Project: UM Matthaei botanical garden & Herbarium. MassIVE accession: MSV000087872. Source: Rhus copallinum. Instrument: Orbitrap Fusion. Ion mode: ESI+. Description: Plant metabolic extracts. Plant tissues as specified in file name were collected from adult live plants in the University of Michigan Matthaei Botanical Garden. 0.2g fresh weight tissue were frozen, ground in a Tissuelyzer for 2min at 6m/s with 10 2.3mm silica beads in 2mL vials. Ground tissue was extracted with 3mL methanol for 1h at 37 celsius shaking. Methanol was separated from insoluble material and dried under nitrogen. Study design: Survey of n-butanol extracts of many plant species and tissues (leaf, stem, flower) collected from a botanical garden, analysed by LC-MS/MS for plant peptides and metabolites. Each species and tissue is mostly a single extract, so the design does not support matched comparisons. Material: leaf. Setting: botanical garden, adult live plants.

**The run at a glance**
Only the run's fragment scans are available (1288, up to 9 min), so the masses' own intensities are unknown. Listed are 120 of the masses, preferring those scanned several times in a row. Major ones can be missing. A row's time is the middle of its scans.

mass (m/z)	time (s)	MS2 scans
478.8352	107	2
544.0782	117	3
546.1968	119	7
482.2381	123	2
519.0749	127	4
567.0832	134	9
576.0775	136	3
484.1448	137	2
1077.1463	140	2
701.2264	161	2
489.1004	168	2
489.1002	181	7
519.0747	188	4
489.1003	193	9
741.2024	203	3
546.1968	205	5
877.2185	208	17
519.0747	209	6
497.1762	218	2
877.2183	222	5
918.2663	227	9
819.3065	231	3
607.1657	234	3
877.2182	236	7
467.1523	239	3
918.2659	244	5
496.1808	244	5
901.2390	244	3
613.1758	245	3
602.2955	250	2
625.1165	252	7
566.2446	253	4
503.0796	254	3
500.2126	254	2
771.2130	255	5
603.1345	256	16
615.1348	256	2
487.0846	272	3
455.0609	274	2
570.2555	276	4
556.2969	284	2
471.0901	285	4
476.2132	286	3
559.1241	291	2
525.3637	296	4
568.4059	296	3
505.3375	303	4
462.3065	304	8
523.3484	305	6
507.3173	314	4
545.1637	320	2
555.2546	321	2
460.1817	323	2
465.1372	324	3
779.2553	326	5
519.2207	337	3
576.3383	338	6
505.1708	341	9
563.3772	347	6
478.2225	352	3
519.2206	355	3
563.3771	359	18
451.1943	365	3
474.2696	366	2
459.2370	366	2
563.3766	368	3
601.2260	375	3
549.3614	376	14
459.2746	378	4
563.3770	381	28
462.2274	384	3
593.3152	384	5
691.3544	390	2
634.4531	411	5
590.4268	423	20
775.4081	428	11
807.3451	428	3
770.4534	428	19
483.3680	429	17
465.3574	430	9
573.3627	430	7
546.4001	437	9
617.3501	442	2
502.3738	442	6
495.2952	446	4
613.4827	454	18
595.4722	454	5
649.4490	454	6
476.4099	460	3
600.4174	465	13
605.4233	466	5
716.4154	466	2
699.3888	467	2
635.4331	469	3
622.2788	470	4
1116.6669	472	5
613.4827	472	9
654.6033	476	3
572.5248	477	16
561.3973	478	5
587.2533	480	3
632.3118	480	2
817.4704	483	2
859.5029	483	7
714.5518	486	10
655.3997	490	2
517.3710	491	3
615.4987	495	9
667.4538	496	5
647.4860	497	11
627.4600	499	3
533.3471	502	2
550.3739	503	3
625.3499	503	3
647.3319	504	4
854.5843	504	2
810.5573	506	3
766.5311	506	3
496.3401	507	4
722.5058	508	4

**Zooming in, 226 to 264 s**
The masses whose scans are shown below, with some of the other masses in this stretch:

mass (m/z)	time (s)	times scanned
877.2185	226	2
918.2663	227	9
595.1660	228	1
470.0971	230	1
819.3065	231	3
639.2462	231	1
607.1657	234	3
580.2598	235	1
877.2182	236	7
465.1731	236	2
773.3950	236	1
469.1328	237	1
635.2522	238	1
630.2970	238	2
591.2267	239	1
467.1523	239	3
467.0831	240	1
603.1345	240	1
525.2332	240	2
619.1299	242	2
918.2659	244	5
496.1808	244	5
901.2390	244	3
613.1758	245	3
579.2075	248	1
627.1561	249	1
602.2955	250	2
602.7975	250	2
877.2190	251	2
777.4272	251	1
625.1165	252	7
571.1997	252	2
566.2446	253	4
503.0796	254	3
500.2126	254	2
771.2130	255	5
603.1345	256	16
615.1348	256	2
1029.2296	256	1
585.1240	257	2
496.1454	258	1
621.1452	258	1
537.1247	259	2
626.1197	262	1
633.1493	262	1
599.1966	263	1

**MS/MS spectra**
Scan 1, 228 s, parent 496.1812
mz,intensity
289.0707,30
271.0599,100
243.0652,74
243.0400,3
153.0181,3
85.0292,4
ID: C23H30NO11+; most likely C23H26O11 as [M+NH4]+. No structure assigned. Likely class: Flavonoids.
Annotated peaks: 243.0652 C14H11O4+ | 271.0599 C15H11O5+ | 289.0707 C15H13O6+

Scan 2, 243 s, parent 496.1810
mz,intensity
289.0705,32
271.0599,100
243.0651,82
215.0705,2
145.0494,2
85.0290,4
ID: C23H30NO11+; most likely C23H26O11 as [M+NH4]+. No structure assigned. Likely class: Flavonoids.
Annotated peaks: 243.0651 C14H11O4+ | 271.0599 C15H11O5+ | 289.0705 C15H13O6+

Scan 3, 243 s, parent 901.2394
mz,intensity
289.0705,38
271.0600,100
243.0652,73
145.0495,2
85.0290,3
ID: Composition C42H45O22+; not identified further.
Annotated peaks: 243.0652 C14H11O4+ | 271.0600 C15H11O5+ | 289.0705 C15H13O6+

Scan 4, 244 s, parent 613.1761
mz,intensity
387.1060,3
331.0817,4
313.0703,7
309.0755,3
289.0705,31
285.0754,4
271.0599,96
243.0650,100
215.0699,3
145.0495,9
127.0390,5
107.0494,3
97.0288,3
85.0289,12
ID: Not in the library, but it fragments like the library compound (CC1OC(OCC2OC(Oc3cc(O)cc4c3C(=O)C(O)(Cc3ccc(O)cc3)O4)C(O)C(O)C2O)C(O)C(O)C1O) offset by +15.9949 = +O. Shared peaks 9, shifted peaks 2. Likely C27H32O16, observed as [M+H]+. Treat the relationship as a lead only.
Annotated peaks: 85.0289 C4H5O2+ | 97.0288 C5H5O2+ | 107.0494 C7H7O+ | 127.0390 C6H7O3+ | 145.0495 C6H9O4+ | 215.0699 C13H11O3+ | 243.0650 C14H11O4+ | 271.0599 C15H11O5+ | 289.0705 C15H13O6+

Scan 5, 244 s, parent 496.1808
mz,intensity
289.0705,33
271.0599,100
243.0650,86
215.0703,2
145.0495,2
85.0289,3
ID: C23H30NO11+; most likely C23H26O11 as [M+NH4]+. No structure assigned. Likely class: Flavonoids.
Annotated peaks: 243.0650 C14H11O4+ | 271.0599 C15H11O5+ | 289.0705 C15H13O6+

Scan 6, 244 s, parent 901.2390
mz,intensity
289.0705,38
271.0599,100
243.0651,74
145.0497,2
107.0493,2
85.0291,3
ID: Composition C42H45O22+; not identified further.
Annotated peaks: 243.0651 C14H11O4+ | 271.0599 C15H11O5+ | 289.0705 C15H13O6+

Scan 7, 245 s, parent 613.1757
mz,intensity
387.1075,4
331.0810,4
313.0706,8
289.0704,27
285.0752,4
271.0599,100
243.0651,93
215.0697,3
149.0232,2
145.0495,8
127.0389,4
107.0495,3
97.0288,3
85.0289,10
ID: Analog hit: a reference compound | CC1OC(OCC2OC(Oc3cc(O)cc4c3C(=O)C(O)(Cc3ccc(O)cc3)O4)C(O)C(O)C2O)C(O)C(O)C1O | [M+H]+ | delta +15.9949 | +O. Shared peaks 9, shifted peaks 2. So [M+H]+ of C27H32O16. The formula is firmer than the structure.
Annotated peaks: 85.0289 C4H5O2+ | 97.0288 C5H5O2+ | 107.0495 C7H7O+ | 127.0389 C6H7O3+ | 145.0495 C6H9O4+ | 149.0232 C8H5O3+ | 215.0697 C13H11O3+ | 243.0651 C14H11O4+ | 271.0599 C15H11O5+ | 289.0704 C15H13O6+

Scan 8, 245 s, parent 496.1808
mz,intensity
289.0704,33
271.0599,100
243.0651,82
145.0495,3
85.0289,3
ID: C23H30NO11+; most likely C23H26O11 as [M+NH4]+. No structure assigned. Likely class: Flavonoids.
Annotated peaks: 243.0651 C14H11O4+ | 271.0599 C15H11O5+ | 289.0704 C15H13O6+

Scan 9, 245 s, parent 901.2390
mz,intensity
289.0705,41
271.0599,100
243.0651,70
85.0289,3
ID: Composition C42H45O22+; not identified further.
Annotated peaks: 243.0651 C14H11O4+ | 271.0599 C15H11O5+ | 289.0705 C15H13O6+

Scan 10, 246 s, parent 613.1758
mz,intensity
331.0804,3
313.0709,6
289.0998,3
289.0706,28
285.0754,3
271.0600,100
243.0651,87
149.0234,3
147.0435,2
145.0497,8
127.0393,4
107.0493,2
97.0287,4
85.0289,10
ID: Composition C27H33O16+; not identified further. Likely class: Flavonoids.
Annotated peaks: 85.0289 C4H5O2+ | 127.0393 C6H7O3+ | 145.0497 C6H9O4+ | 243.0651 C14H11O4+ | 271.0600 C15H11O5+ | 289.0706 C15H13O6+ | 313.0709 C17H13O6+

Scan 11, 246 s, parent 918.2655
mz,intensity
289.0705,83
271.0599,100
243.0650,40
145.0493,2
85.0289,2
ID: C42H48NO22+; most likely C42H44O22 as [M+NH4]+. No structure assigned.
Annotated peaks: 243.0650 C14H11O4+ | 271.0599 C15H11O5+ | 289.0705 C15H13O6+

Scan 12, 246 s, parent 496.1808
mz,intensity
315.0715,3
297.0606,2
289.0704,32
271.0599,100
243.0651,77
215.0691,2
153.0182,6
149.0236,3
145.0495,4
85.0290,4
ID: C23H30NO11+; most likely C23H26O11 as [M+NH4]+. No structure assigned. Likely class: Flavonoids.
Annotated peaks: 153.0182 C7H5O4+ | 243.0651 C14H11O4+ | 271.0599 C15H11O5+ | 289.0704 C15H13O6+

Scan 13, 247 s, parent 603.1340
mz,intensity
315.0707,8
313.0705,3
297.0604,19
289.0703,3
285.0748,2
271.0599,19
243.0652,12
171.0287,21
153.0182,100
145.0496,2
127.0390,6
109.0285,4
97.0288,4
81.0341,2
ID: Composition C28H27O15+; not identified further.
Annotated peaks: 97.0288 C5H5O2+ | 127.0390 C6H7O3+ | 153.0182 C7H5O4+ | 171.0287 C7H7O5+ | 243.0652 C14H11O4+ | 271.0599 C15H11O5+ | 297.0604 C13H13O8+ | 315.0707 C13H15O9+

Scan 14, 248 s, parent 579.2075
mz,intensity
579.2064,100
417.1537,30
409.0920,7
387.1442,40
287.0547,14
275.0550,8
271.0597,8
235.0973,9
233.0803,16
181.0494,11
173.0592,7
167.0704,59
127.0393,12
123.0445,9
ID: Composition C28H35O13+; not identified further.
Annotated peaks: 123.0445 C7H7O2+ | 127.0393 C6H7O3+ | 167.0704 C9H11O3+ | 173.0592 C11H9O2+ | 181.0494 C9H9O4+ | 233.0803 C13H13O4+ | 235.0973 C13H15O4+ | 271.0597 C15H11O5+ | 275.0550 C14H11O6+ | 287.0547 C15H11O6+ | 387.1442 C21H23O7+ (loss of C7H12O6) | 417.1537 C22H25O8+ (loss of C6H10O5) | 579.2064 C28H35O13+ precursor

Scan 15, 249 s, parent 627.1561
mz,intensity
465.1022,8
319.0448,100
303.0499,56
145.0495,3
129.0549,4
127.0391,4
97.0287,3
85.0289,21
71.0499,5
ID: C27H31O17+; most likely C27H30O17 as [M+H]+. No structure assigned. Likely class: Flavonoids.
Annotated peaks: 71.0499 C4H7O+ | 85.0289 C4H5O2+ | 303.0499 C15H11O7+ | 319.0448 C15H11O8+ | 465.1022 C21H21O12+ (loss of C6H10O5)

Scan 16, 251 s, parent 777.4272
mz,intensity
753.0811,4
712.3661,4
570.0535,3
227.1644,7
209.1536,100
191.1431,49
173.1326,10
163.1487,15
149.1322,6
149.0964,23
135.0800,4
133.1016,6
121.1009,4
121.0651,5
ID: Tentative composition C38H65O16+. This ion alone may not settle the call.
Annotated peaks: 121.0651 C8H9O+ | 121.1009 C9H13+ | 133.1016 C10H13+ | 135.0800 C9H11O+ | 149.0964 C10H13O+ | 149.1322 C11H17+ | 163.1487 C12H19+ | 173.1326 C13H17+ | 191.1431 C13H19O+ | 209.1536 C13H21O2+ | 227.1644 C13H23O3+

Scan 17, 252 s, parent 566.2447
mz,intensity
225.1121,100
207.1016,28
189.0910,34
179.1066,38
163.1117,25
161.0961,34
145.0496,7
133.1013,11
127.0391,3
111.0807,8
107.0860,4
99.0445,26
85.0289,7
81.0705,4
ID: C24H40NO14+; most likely C24H36O14 as [M+NH4]+. No structure assigned.
Annotated peaks: 85.0289 C4H5O2+ | 99.0445 C5H7O2+ | 111.0807 C7H11O+ | 133.1013 C10H13+ | 145.0496 C6H9O4+ | 161.0961 C11H13O+ | 163.1117 C11H15O+ | 179.1066 C11H15O2+ | 189.0910 C12H13O2+ | 207.1016 C12H15O3+ | 225.1121 C12H17O4+

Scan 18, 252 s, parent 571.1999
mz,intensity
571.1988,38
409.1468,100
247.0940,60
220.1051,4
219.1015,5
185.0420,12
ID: Appears at about the same time as scan 17, and together they fit one molecule, C24H36O14, as [M+NH4]+ there and [M+Na]+ here. The ion is then C24H36NaO14+.
Annotated peaks: 185.0420 C6H10NaO5+ | 219.1015 C13H15O3+ | 247.0940 C12H16NaO4+ | 409.1468 C18H26NaO9+ (loss of C6H10O5) | 571.1988 C24H36NaO14+ precursor
Candidates for C24H36O14 [M+Na]+, with the chance of each: CCCCCc1cc(OC2OC(CO)C(O)C(O)C2O)cc(OC2OC(CO)C(O)C(O)C2O)c1C(=O)O 25% | none of these 75%

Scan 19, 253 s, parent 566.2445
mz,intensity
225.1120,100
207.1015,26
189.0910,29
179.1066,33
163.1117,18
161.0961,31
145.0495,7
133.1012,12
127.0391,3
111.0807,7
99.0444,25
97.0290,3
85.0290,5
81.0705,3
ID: C24H40NO14+; most likely C24H36O14 as [M+NH4]+. No structure assigned.
Annotated peaks: 85.0290 C4H5O2+ | 99.0444 C5H7O2+ | 111.0807 C7H11O+ | 133.1012 C10H13+ | 145.0495 C6H9O4+ | 161.0961 C11H13O+ | 163.1117 C11H15O+ | 179.1066 C11H15O2+ | 189.0910 C12H13O2+ | 207.1015 C12H15O3+ | 225.1120 C12H17O4+

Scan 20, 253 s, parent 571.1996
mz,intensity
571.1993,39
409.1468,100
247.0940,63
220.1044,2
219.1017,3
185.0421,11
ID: Appears at about the same time as scan 17, and together they fit one molecule, C24H36O14, as [M+NH4]+ there and [M+Na]+ here. So this ion is probably C24H36NaO14+.
Annotated peaks: 185.0421 C6H10NaO5+ | 247.0940 C12H16NaO4+ | 409.1468 C18H26NaO9+ (loss of C6H10O5) | 571.1993 C24H36NaO14+ precursor
Candidates for C24H36O14 [M+Na]+, with the chance of each: CCCCCc1cc(OC2OC(CO)C(O)C(O)C2O)cc(OC2OC(CO)C(O)C(O)C2O)c1C(=O)O 25% | none of these 75%

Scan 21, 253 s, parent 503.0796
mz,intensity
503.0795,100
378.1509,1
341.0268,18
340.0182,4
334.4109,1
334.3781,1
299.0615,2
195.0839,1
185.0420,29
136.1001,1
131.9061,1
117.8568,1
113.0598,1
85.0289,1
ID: [M+Na]+ of C21H20O13; a weak lead is Myricetin-3-O-galactoside, O=c1c(OC2OC(CO)C(O)C(O)C2O)c(-c2cc(O)c(O)c(O)c2)oc2cc(O)cc(O)c12 or something close to it. Likely class: Flavonoids.
Annotated peaks: 185.0420 C6H10NaO5+ | 299.0615 C9H15O11+ | 340.0182 C15H9NaO8+• | 341.0268 C15H10NaO8+ (loss of C6H10O5) | 503.0795 C21H20NaO13+ precursor

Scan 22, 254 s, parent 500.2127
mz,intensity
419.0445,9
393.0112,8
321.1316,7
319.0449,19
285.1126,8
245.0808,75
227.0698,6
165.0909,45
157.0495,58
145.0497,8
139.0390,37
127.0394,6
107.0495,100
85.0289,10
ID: C23H34NO11+; most likely C23H30O11 as [M+NH4]+. No structure assigned.
Annotated peaks: 85.0289 C4H5O2+ | 107.0495 C7H7O+ | 127.0394 C6H7O3+ | 139.0390 C7H7O3+ | 145.0497 C6H9O4+ | 157.0495 C7H9O4+ | 165.0909 C10H13O2+ | 227.0698 C14H11O3+ | 245.0808 C14H13O4+

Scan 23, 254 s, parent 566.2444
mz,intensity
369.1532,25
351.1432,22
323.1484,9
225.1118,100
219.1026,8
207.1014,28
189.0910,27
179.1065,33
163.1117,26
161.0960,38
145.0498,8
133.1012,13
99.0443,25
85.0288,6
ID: C24H40NO14+; most likely C24H36O14 as [M+NH4]+. No structure assigned.
Annotated peaks: 85.0288 C4H5O2+ | 99.0443 C5H7O2+ | 133.1012 C10H13+ | 145.0498 C6H9O4+ | 161.0960 C11H13O+ | 163.1117 C11H15O+ | 179.1065 C11H15O2+ | 189.0910 C12H13O2+ | 207.1014 C12H15O3+ | 219.1026 C13H15O3+ | 225.1118 C12H17O4+ | 323.1484 C17H23O6+ | 369.1532 C18H25O8+ (loss of C6H15NO6)

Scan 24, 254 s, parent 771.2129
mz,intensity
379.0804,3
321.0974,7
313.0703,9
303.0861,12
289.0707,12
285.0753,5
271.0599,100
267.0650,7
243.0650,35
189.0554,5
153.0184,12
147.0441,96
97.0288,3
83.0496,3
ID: Tentative composition C37H39O18+.
Annotated peaks: 147.0441 C9H7O2+ | 153.0184 C7H5O4+ | 189.0554 C11H9O3+ | 243.0650 C14H11O4+ | 267.0650 C16H11O4+ | 271.0599 C15H11O5+ | 285.0753 C16H13O5+ | 289.0707 C15H13O6+ | 303.0861 C16H15O6+ | 313.0703 C17H13O6+ | 321.0974 C16H17O7+

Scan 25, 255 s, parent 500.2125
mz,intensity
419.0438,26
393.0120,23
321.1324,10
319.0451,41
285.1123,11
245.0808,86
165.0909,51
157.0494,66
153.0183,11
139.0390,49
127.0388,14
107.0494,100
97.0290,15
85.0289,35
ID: C23H34NO11+; most likely C23H30O11 as [M+NH4]+. No structure assigned.
Annotated peaks: 85.0289 C4H5O2+ | 97.0290 C5H5O2+ | 107.0494 C7H7O+ | 127.0388 C6H7O3+ | 139.0390 C7H7O3+ | 153.0183 C7H5O4+ | 157.0494 C7H9O4+ | 165.0909 C10H13O2+ | 245.0808 C14H13O4+ | 321.1324 C17H21O6+ (loss of C6H13NO5)

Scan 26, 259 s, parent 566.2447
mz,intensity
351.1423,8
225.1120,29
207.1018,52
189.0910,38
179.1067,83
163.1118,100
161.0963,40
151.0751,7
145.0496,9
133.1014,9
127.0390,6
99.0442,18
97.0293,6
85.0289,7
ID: C24H40NO14+; most likely C24H36O14 as [M+NH4]+. No structure assigned.
Annotated peaks: 85.0289 C4H5O2+ | 97.0293 C5H5O2+ | 99.0442 C5H7O2+ | 127.0390 C6H7O3+ | 133.1014 C10H13+ | 145.0496 C6H9O4+ | 151.0751 C9H11O2+ | 161.0963 C11H13O+ | 163.1118 C11H15O+ | 179.1067 C11H15O2+ | 189.0910 C12H13O2+ | 207.1018 C12H15O3+ | 225.1120 C12H17O4+

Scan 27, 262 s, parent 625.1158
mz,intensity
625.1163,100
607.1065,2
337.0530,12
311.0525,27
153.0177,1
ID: [M+Na]+ of C28H26O15; a weak lead is O=C(OCC1OC(Oc2cc(O)c3c(c2)OC(c2cc(O)cc(O)c2)CC3=O)C(O)C(O)C1O)c1cc(O)c(O)c(O)c1 or something close to it.
Annotated peaks: 311.0525 C15H12NaO6+ | 337.0530 C13H14NaO9+ | 607.1065 C28H24NaO14+ (loss of H2O) | 625.1163 C28H26NaO15+ precursor
Candidates for C28H26O15 [M+Na]+, with the chance of each: O=C(OCC1OC(Oc2cc(O)c3c(c2)OC(c2cc(O)cc(O)c2)CC3=O)C(O)C(O)C1O)c1cc(O)c(O)c(O)c1 13% | Eriodictyol 7-(6-galloylglucoside), O=C(OCC1OC(Oc2cc(O)c3c(c2)OC(c2ccc(O)c(O)c2)CC3=O)C(O)C(O)C1O)c1cc(O)c(O)c(O)c1 5% | none of these 82%

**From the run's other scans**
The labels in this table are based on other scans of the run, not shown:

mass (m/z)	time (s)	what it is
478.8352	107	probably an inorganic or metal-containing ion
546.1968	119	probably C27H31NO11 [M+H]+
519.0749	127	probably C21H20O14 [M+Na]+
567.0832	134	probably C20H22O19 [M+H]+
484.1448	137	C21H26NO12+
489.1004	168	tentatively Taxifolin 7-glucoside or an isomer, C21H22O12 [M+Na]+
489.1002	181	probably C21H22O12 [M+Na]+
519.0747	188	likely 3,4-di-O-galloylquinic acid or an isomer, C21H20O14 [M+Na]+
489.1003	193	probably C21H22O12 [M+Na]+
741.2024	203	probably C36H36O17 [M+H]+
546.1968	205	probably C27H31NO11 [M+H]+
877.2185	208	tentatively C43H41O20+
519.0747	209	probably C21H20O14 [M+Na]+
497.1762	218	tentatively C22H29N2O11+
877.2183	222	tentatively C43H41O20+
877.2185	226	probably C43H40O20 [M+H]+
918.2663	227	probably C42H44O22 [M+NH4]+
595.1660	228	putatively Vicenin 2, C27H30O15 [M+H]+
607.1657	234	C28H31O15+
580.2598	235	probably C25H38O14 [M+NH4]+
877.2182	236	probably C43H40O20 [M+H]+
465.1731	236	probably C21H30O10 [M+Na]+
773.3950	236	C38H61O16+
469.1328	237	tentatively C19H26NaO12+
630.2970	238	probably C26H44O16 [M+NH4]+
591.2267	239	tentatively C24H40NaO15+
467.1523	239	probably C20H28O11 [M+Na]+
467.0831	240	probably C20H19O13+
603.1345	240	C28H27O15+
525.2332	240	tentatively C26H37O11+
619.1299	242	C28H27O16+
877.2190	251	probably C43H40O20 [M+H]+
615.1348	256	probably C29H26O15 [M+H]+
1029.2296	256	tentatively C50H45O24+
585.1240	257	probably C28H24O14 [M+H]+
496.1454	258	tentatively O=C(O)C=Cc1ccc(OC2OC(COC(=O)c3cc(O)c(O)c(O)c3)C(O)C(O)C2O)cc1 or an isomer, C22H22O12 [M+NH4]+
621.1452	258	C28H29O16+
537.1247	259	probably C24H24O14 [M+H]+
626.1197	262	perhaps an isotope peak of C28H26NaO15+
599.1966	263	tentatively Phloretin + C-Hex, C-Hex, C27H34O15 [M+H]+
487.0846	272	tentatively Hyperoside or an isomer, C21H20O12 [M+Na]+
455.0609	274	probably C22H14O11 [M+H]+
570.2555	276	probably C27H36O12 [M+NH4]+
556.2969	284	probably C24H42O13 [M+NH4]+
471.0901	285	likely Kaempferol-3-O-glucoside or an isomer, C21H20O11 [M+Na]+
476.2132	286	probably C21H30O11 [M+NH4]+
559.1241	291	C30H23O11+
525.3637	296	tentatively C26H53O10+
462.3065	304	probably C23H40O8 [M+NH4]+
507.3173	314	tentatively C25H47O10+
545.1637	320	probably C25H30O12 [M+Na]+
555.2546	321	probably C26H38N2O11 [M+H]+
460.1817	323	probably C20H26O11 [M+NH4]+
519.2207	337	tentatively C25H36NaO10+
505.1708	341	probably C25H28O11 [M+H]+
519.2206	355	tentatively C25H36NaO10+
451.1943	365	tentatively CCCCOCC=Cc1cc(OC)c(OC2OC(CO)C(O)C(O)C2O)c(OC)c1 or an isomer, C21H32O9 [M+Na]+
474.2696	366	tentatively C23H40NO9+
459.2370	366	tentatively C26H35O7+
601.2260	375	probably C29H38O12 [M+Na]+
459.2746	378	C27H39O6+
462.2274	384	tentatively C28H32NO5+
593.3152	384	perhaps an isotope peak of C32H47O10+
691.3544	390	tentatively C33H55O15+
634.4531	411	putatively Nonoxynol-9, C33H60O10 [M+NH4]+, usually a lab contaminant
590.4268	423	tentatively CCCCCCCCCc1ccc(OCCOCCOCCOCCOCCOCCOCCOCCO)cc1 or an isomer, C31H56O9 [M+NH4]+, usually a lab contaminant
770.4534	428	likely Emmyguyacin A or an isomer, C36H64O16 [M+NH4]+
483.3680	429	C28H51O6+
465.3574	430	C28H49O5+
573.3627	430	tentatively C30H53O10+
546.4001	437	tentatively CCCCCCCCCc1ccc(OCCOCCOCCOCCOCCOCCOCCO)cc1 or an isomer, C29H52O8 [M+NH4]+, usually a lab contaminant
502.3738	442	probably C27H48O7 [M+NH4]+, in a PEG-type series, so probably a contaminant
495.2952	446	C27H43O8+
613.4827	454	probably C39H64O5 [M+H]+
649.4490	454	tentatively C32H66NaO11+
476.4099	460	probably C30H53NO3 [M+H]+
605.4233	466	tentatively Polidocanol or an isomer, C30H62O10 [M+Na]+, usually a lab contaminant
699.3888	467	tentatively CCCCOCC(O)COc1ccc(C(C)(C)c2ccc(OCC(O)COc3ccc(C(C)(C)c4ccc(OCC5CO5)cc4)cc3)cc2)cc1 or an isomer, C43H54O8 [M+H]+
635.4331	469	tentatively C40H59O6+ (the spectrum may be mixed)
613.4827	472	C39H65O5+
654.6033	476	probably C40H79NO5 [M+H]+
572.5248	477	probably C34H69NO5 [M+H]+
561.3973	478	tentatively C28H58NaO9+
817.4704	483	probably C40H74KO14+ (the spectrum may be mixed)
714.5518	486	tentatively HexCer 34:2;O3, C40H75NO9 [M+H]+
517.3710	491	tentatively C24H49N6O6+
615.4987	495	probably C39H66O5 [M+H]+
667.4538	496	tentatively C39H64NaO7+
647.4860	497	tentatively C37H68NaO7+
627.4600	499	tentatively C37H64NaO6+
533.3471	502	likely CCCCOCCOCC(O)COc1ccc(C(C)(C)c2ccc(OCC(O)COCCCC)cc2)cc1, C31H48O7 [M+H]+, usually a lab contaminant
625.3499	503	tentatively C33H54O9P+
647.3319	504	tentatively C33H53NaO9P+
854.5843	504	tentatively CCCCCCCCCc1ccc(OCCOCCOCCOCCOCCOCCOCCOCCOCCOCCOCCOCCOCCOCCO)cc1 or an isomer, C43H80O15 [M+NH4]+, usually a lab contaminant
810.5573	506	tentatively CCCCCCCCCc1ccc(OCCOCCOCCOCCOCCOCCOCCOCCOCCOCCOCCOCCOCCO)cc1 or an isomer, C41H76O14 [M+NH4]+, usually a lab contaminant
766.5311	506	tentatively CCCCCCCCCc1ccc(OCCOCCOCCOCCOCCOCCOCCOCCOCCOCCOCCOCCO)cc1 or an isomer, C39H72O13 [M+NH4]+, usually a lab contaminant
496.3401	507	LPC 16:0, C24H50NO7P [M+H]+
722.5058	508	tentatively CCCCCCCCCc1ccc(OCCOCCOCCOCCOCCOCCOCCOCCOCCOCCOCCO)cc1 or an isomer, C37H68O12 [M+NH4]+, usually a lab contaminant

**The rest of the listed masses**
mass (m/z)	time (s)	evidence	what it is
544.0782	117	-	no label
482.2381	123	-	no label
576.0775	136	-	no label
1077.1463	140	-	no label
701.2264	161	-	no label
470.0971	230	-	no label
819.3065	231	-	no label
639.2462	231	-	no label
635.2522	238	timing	probably [M+Na]+ of the molecule that gives 630.2970 (C26H44O16)
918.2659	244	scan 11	probably C42H44O22 [M+NH4]+
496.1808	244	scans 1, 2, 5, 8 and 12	probably C23H26O11 [M+NH4]+
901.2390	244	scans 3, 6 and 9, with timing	probably [M+H]+ of the molecule that gives 918.2659 (C42H44O22)
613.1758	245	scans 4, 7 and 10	probably C27H32O16 [M+H]+
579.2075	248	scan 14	C28H35O13+
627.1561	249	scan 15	probably C27H30O17 [M+H]+
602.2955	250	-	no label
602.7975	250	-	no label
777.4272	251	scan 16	tentatively C38H65O16+
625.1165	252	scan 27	tentatively O=C(OCC1OC(Oc2cc(O)c3c(c2)OC(c2cc(O)cc(O)c2)CC3=O)C(O)C(O)C1O)c1cc(O)c(O)c(O)c1 or an isomer, C28H26O15 [M+Na]+
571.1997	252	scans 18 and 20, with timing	probably [M+Na]+ of the molecule that gives 566.2446 (C24H36O14)
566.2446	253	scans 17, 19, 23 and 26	probably C24H36O14 [M+NH4]+
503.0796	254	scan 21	tentatively Myricetin-3-O-galactoside or an isomer, C21H20O13 [M+Na]+
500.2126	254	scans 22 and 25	probably C23H30O11 [M+NH4]+
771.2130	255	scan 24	tentatively C37H39O18+
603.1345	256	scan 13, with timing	probably [M+H]+ of the molecule that gives 625.1165 (C28H26O15)
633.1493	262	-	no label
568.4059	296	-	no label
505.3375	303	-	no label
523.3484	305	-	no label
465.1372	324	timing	probably [M+Na]+ of the molecule that gives 460.1817 (C20H26O11)
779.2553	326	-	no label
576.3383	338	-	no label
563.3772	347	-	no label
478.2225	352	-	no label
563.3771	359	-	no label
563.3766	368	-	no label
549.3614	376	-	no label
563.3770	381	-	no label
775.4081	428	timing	probably [M+Na]+ of the molecule that gives 770.4534 (likely Emmyguyacin A or an isomer)
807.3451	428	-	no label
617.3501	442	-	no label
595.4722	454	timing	probably [M+H-H2O]+ of the molecule that gives 613.4827 (C39H64O5)
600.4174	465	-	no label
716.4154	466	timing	probably [M+NH4]+ of the molecule that gives 699.3888 (C43H54O8)
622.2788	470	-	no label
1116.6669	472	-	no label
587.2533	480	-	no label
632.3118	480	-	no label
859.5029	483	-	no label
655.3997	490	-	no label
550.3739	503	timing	probably [M+NH4]+ of the molecule that gives 533.3471 (C31H48O7), usually a lab contaminant

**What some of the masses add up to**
- At 238 s, 2 masses probably come from one molecule, C26H44O16: 630.2970 [M+NH4]+ and 635.2522 [M+Na]+.
- At 244 s, 2 masses probably come from one molecule, C42H44O22: 918.2659 [M+NH4]+ and 901.2390 [M+H]+.
- At 252 s, 2 masses probably come from one molecule, tentatively O=C(OCC1OC(Oc2cc(O)c3c(c2)OC(c2cc(O)cc(O)c2)CC3=O)C(O)C(O)C1O)c1cc(O)c(O)c(O)c1 or an isomer (C28H26O15): 625.1165 [M+Na]+ and 603.1345 [M+H]+.
- At 253 s, 2 masses probably come from one molecule, C24H36O14: 566.2446 [M+NH4]+ and 571.1997 [M+Na]+.
- At 323 s, 2 masses probably come from one molecule, C20H26O11: 460.1817 [M+NH4]+ and 465.1372 [M+Na]+.
- At 428 s, 2 masses probably come from one molecule, likely Emmyguyacin A or an isomer (C36H64O16): 770.4534 [M+NH4]+ and 775.4081 [M+Na]+.
- At 454 s, 2 masses probably come from one molecule, C39H64O5: 613.4827 [M+H]+ and 595.4722 [M+H-H2O]+.
- At 467 s, 2 masses probably come from one molecule, tentatively CCCCOCC(O)COc1ccc(C(C)(C)c2ccc(OCC(O)COc3ccc(C(C)(C)c4ccc(OCC5CO5)cc4)cc3)cc2)cc1 or an isomer (C43H54O8): 699.3888 [M+H]+ and 716.4154 [M+NH4]+.
- At 502 s, 2 masses probably come from one molecule, likely CCCCOCCOCC(O)COc1ccc(C(C)(C)c2ccc(OCC(O)COCCCC)cc2)cc1 (C31H48O7), usually a lab contaminant: 533.3471 [M+H]+ and 550.3739 [M+NH4]+.